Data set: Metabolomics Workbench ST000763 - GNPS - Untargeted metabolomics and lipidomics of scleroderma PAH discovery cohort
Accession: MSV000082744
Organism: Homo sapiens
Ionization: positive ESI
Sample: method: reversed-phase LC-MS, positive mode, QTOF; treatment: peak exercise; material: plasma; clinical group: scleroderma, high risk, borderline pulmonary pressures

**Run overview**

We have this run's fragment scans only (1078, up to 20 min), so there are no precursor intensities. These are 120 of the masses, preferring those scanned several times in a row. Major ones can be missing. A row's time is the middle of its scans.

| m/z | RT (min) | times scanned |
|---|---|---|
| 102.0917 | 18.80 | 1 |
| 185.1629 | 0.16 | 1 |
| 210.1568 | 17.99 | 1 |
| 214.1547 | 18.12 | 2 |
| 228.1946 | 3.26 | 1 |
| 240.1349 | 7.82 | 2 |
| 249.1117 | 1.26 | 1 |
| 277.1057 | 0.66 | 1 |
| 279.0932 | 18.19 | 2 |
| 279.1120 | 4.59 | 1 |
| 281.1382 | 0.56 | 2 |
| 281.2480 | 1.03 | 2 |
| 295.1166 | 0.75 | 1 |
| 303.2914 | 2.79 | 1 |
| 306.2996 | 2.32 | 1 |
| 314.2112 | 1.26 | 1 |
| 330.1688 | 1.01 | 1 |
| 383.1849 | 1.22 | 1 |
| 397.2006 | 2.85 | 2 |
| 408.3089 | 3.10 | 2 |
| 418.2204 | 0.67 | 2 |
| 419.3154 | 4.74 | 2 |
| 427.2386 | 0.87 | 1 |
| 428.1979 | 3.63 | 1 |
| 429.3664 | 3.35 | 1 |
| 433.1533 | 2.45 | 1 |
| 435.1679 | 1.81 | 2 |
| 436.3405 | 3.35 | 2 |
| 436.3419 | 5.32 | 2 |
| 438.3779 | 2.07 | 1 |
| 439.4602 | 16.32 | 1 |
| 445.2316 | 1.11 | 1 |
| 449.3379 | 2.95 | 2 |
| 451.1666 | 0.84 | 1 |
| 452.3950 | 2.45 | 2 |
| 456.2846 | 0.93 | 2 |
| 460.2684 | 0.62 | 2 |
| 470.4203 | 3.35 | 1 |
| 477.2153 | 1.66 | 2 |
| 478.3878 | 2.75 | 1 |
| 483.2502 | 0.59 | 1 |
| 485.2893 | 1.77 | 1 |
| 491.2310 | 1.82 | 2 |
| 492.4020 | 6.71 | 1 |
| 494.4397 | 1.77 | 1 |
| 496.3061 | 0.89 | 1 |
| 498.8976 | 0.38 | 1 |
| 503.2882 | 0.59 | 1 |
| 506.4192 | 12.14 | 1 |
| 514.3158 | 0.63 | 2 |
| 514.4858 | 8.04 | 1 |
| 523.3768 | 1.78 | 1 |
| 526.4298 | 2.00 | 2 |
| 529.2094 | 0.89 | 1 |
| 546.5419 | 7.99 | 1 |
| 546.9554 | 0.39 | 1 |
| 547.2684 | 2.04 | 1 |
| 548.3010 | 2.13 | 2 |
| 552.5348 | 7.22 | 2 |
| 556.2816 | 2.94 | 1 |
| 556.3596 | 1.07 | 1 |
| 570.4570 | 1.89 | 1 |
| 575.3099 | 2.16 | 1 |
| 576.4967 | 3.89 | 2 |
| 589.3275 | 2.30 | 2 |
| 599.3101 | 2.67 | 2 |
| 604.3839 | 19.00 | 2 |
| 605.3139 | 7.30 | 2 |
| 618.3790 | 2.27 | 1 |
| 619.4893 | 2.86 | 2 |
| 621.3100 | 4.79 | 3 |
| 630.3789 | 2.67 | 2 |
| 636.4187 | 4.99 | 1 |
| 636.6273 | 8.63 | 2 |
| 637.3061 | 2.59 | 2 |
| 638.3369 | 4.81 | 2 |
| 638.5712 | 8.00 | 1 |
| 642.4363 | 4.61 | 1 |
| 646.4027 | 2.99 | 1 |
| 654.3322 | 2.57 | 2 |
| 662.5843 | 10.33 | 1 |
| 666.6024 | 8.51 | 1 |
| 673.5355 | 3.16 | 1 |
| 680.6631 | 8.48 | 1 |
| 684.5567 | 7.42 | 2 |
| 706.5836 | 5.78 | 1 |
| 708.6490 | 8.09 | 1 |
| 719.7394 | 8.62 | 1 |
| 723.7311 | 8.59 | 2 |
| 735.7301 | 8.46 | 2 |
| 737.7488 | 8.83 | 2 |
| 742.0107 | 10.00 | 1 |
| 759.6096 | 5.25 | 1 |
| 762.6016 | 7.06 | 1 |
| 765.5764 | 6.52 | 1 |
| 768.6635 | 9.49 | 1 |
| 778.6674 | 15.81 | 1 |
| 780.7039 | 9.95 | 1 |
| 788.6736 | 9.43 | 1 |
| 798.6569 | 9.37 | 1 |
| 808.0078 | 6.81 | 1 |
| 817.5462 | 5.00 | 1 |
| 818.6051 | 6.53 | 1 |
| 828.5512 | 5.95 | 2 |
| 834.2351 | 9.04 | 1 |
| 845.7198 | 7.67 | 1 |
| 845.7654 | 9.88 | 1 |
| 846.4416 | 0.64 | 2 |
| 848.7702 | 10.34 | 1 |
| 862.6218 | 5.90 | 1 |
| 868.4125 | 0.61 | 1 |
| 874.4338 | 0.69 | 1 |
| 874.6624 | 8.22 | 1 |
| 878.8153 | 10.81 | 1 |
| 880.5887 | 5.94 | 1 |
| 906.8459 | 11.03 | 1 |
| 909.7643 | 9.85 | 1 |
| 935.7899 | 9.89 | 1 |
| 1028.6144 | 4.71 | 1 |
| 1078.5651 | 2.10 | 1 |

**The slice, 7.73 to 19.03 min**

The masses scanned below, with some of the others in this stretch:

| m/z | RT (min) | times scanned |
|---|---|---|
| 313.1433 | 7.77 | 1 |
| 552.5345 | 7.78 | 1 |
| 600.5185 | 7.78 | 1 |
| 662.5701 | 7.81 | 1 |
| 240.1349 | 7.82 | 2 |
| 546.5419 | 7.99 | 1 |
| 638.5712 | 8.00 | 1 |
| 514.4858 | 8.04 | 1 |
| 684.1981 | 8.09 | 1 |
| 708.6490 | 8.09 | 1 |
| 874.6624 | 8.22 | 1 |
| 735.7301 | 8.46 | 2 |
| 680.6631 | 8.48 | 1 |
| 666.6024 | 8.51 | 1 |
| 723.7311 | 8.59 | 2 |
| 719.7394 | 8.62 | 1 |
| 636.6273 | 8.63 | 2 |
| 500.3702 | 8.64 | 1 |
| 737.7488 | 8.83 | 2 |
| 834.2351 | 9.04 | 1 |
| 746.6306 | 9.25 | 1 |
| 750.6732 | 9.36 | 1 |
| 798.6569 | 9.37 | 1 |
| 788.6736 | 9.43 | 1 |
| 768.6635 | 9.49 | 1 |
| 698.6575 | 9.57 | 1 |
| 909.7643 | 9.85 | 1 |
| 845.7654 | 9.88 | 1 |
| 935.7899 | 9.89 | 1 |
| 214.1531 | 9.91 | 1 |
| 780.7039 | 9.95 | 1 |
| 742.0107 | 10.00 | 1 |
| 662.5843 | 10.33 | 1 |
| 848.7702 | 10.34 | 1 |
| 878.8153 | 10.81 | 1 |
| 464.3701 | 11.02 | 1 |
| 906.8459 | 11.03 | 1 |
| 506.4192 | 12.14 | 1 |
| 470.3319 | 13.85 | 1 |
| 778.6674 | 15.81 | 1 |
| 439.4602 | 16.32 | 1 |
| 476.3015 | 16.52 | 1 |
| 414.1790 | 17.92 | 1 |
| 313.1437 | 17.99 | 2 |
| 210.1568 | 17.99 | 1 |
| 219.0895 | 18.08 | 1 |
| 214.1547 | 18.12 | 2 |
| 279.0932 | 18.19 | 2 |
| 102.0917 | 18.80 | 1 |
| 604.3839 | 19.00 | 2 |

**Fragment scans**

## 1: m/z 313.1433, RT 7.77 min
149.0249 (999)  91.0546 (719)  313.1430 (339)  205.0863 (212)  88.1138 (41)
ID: Ion formula C19H21O4+; adduct and structure open. A better scan would help confirm this.

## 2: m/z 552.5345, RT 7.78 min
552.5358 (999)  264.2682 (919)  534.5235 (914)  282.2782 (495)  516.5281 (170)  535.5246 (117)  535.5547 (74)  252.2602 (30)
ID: ceramide; Cer 18:1;O2/17:0; C35H69NO3; [M+H]+. Double-bond positions are not determined.
Peak formulas, by exact mass: 552.5358: C35H70NO3+ precursor; 534.5235: C35H68NO2+ (loss of H2O); 282.2782: C18H36NO+; 264.2682: C18H34N+

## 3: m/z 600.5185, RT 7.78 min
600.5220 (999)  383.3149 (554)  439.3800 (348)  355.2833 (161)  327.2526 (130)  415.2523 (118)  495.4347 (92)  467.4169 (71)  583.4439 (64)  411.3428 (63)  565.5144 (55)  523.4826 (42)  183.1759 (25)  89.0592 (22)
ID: Level 3: TG 32:0 | C35H66O6 | [M+NH4]+. Only the total of carbons and double bonds is known.
Peak formulas, by exact mass: 600.5220: C35H70NO6+ precursor; 439.3800: C27H51O4+; 383.3149: C23H43O4+; 355.2833: C21H39O4+; 327.2526: C19H35O4+

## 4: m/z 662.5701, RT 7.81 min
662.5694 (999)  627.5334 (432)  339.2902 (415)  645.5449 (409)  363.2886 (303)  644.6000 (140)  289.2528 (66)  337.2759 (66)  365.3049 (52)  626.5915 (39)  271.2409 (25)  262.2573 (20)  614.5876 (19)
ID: Lipid: DG 18:1_20:3 (C41H72O5, [M+NH4]+).
Peak formulas, by exact mass: 662.5694: C41H76NO5+ precursor; 645.5449: C41H73O5+ (loss of NH3); 627.5334: C41H71O4+ (loss of H2O + NH3); 365.3049: C23H41O3+; 363.2886: C23H39O3+; 339.2902: C21H39O3+; 337.2759: C21H37O3+; 289.2528: C20H33O+; 271.2409: C20H31+

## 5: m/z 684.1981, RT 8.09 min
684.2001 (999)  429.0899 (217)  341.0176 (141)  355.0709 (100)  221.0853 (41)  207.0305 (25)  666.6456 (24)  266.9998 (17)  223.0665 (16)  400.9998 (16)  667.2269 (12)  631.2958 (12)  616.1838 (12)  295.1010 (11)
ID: Reads as siloxane background ion. Estimated probability 0.95.

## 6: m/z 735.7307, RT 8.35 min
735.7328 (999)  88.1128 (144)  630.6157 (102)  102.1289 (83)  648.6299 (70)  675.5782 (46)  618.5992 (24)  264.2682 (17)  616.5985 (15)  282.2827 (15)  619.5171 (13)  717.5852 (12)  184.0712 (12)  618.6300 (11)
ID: Low-mass fragments fit 102.1289 C6H16N+, 88.1128 C5H14N+. Tentative formulas, best first: C47H95N2O3+, score 0.21. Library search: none.

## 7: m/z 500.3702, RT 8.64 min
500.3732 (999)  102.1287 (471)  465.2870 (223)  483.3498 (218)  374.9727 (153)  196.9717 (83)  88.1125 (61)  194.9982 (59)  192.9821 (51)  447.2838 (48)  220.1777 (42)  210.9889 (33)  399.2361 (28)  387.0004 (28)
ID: Best ion formula, uncertain: C29H51NNaO4+. Another ion of the same compound would help confirm this.

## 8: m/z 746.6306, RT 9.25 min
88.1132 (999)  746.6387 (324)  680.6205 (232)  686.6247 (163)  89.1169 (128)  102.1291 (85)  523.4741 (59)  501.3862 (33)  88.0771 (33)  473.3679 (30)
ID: Best ion formula, uncertain: C46H84NO6+. A better scan would help confirm this. Estimated probability 0.73.
Peak formulas, by exact mass: 746.6387: C46H84NO6+ precursor; 686.6247: C45H82O4+•; 680.6205: C42H82NO5+ (loss of C4H2O); 523.4741: C33H63O4+

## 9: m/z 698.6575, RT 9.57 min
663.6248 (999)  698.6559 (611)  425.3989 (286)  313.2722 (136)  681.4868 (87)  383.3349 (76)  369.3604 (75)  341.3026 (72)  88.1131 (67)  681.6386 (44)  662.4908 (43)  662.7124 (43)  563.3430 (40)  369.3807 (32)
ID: Losses from the precursor: H2O + NH3 to 663.6248. Low-mass fragments fit 88.1131 C5H14N+. Tentative formulas, best first: C43H89NO3P+, score 0.16. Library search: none.

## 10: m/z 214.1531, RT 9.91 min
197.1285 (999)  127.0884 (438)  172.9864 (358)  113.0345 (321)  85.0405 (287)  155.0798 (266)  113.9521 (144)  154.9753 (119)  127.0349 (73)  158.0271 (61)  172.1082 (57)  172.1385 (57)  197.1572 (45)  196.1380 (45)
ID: Losses from the precursor: C3H9N to 155.0798. Low-mass fragments fit 113.0345 C4H5N2O2+. No formula scored well. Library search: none.

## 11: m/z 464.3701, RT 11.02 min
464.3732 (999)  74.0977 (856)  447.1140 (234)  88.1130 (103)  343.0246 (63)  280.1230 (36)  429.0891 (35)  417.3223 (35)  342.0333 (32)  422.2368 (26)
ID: Best ion formula, uncertain: C28H50NO4+. A better scan would help confirm this.

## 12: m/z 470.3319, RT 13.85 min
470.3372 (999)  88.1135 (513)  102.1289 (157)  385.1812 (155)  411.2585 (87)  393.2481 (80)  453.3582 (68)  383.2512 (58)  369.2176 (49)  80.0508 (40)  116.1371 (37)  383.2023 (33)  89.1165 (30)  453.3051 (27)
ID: Losses from the precursor: C3H9N to 411.2585. Low-mass fragments fit 102.1289 C6H16N+. No formula scored well. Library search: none.

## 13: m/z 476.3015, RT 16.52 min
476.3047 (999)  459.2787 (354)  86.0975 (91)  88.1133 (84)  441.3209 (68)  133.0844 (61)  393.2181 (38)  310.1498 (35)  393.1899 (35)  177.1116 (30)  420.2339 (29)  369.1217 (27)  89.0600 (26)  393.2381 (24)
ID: Low-mass fragments fit 89.0600 C4H9O2+, 86.0975 C5H12N+. Commonly read as 86.0975 (leucine or isoleucine immonium), though other structures fit. No formula scored well. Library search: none.

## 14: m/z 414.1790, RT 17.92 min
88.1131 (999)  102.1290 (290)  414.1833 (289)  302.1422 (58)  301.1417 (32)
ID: Low-mass fragments fit 88.1131 C5H14N+. Tentative formulas, best first: C16H34NO7P2+, score 0.18. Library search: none.

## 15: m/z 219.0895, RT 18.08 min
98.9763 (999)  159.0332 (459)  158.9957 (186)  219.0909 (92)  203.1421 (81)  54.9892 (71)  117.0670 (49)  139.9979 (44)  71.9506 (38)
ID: Reads as metal adduct ion. Estimated probability 0.71.

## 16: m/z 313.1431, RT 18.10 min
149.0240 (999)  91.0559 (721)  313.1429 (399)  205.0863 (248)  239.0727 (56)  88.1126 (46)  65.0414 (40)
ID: [M+H]+ of C19H20O4; probably Benzyl butyl phthalate, CCCCOC(=O)c1ccccc1C(=O)OCc1ccccc1 or a near isomer. Estimated probability 0.80. Class: Benzene and substituted derivatives. A better scan would help confirm this.
Peak formulas, by exact mass: 313.1429: C19H21O4+ precursor; 205.0863: C12H13O3+; 149.0240: C8H5O3+

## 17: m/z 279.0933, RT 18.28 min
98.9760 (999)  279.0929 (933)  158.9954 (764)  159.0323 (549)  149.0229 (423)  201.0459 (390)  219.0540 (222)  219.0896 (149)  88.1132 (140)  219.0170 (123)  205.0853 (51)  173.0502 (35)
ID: Ion formula C18H16OP+; adduct and structure open. Some main peaks are unassigned, so the spectrum may be mixed.

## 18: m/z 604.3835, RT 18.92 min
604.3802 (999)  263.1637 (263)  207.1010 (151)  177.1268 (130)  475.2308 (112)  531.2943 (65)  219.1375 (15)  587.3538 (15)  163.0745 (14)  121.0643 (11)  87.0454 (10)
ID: Tentative formulas, best first: C34H54NO8+, score 0.73; C32H55NNaO8+, score 0.14. Under C34H54NO8+: fragments: 531.2943 C30H43O8+, 475.2308 C26H35O8+, 263.1637 C16H23O3+, 219.1375 C14H19O2+, 207.1010 C12H15O3+, 177.1268 C12H17O+, 163.0745 C10H11O2+, 121.0643 C8H9O+. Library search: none.

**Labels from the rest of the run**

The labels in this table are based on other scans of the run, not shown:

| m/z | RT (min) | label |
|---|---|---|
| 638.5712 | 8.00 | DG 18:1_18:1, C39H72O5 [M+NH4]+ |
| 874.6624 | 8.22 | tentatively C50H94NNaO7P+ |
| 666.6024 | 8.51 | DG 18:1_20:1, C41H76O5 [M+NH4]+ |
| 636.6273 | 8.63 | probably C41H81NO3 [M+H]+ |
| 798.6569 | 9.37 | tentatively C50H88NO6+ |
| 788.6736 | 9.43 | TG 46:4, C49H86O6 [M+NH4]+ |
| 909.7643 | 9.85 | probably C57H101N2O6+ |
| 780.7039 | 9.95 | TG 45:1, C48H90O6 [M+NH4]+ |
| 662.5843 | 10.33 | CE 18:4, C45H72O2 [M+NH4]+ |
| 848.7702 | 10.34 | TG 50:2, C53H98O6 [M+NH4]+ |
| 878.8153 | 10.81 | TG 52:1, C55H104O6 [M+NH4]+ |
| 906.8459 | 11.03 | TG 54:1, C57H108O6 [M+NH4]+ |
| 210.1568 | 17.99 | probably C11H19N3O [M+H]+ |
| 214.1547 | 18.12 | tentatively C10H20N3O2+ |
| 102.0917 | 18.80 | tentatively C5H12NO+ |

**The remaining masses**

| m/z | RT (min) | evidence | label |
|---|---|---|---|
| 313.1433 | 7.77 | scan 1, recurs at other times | probably C19H21O4+ (perhaps background, or a peak's tail) |
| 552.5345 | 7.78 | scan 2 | Cer 18:1;O2/17:0, C35H69NO3 [M+H]+ |
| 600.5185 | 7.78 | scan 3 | TG 32:0, C35H66O6 [M+NH4]+ |
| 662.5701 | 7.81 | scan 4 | DG 18:1_20:3, C41H72O5 [M+NH4]+ |
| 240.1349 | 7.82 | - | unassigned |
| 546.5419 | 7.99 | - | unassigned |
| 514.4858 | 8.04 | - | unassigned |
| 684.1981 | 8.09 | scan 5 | probably a siloxane background ion |
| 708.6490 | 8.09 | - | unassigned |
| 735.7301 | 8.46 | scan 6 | unassigned |
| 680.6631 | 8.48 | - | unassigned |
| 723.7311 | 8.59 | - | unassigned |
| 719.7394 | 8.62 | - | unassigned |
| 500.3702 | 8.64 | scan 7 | tentatively C29H51NNaO4+ |
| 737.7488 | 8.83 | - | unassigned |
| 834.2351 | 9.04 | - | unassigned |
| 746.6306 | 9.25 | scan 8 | tentatively C46H84NO6+ |
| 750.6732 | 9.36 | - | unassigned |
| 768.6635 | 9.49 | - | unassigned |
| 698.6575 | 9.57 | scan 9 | unassigned |
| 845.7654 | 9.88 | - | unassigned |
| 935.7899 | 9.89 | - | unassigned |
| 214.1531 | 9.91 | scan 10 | unassigned |
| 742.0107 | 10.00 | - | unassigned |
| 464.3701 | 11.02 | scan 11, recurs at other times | tentatively C28H50NO4+ (perhaps background, or a peak's tail) |
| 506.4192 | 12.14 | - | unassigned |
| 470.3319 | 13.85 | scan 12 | unassigned |
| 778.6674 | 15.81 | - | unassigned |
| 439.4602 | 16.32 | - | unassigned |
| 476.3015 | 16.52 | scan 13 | unassigned |
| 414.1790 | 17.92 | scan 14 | unassigned |
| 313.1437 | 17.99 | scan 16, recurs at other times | likely Benzyl butyl phthalate or an isomer, C19H20O4 [M+H]+, usually a lab contaminant (perhaps background, or a peak's tail) |
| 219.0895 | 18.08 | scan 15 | probably a metal adduct ion |
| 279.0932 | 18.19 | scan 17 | probably C18H16OP+ (the spectrum may be mixed) |
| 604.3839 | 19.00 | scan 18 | unassigned |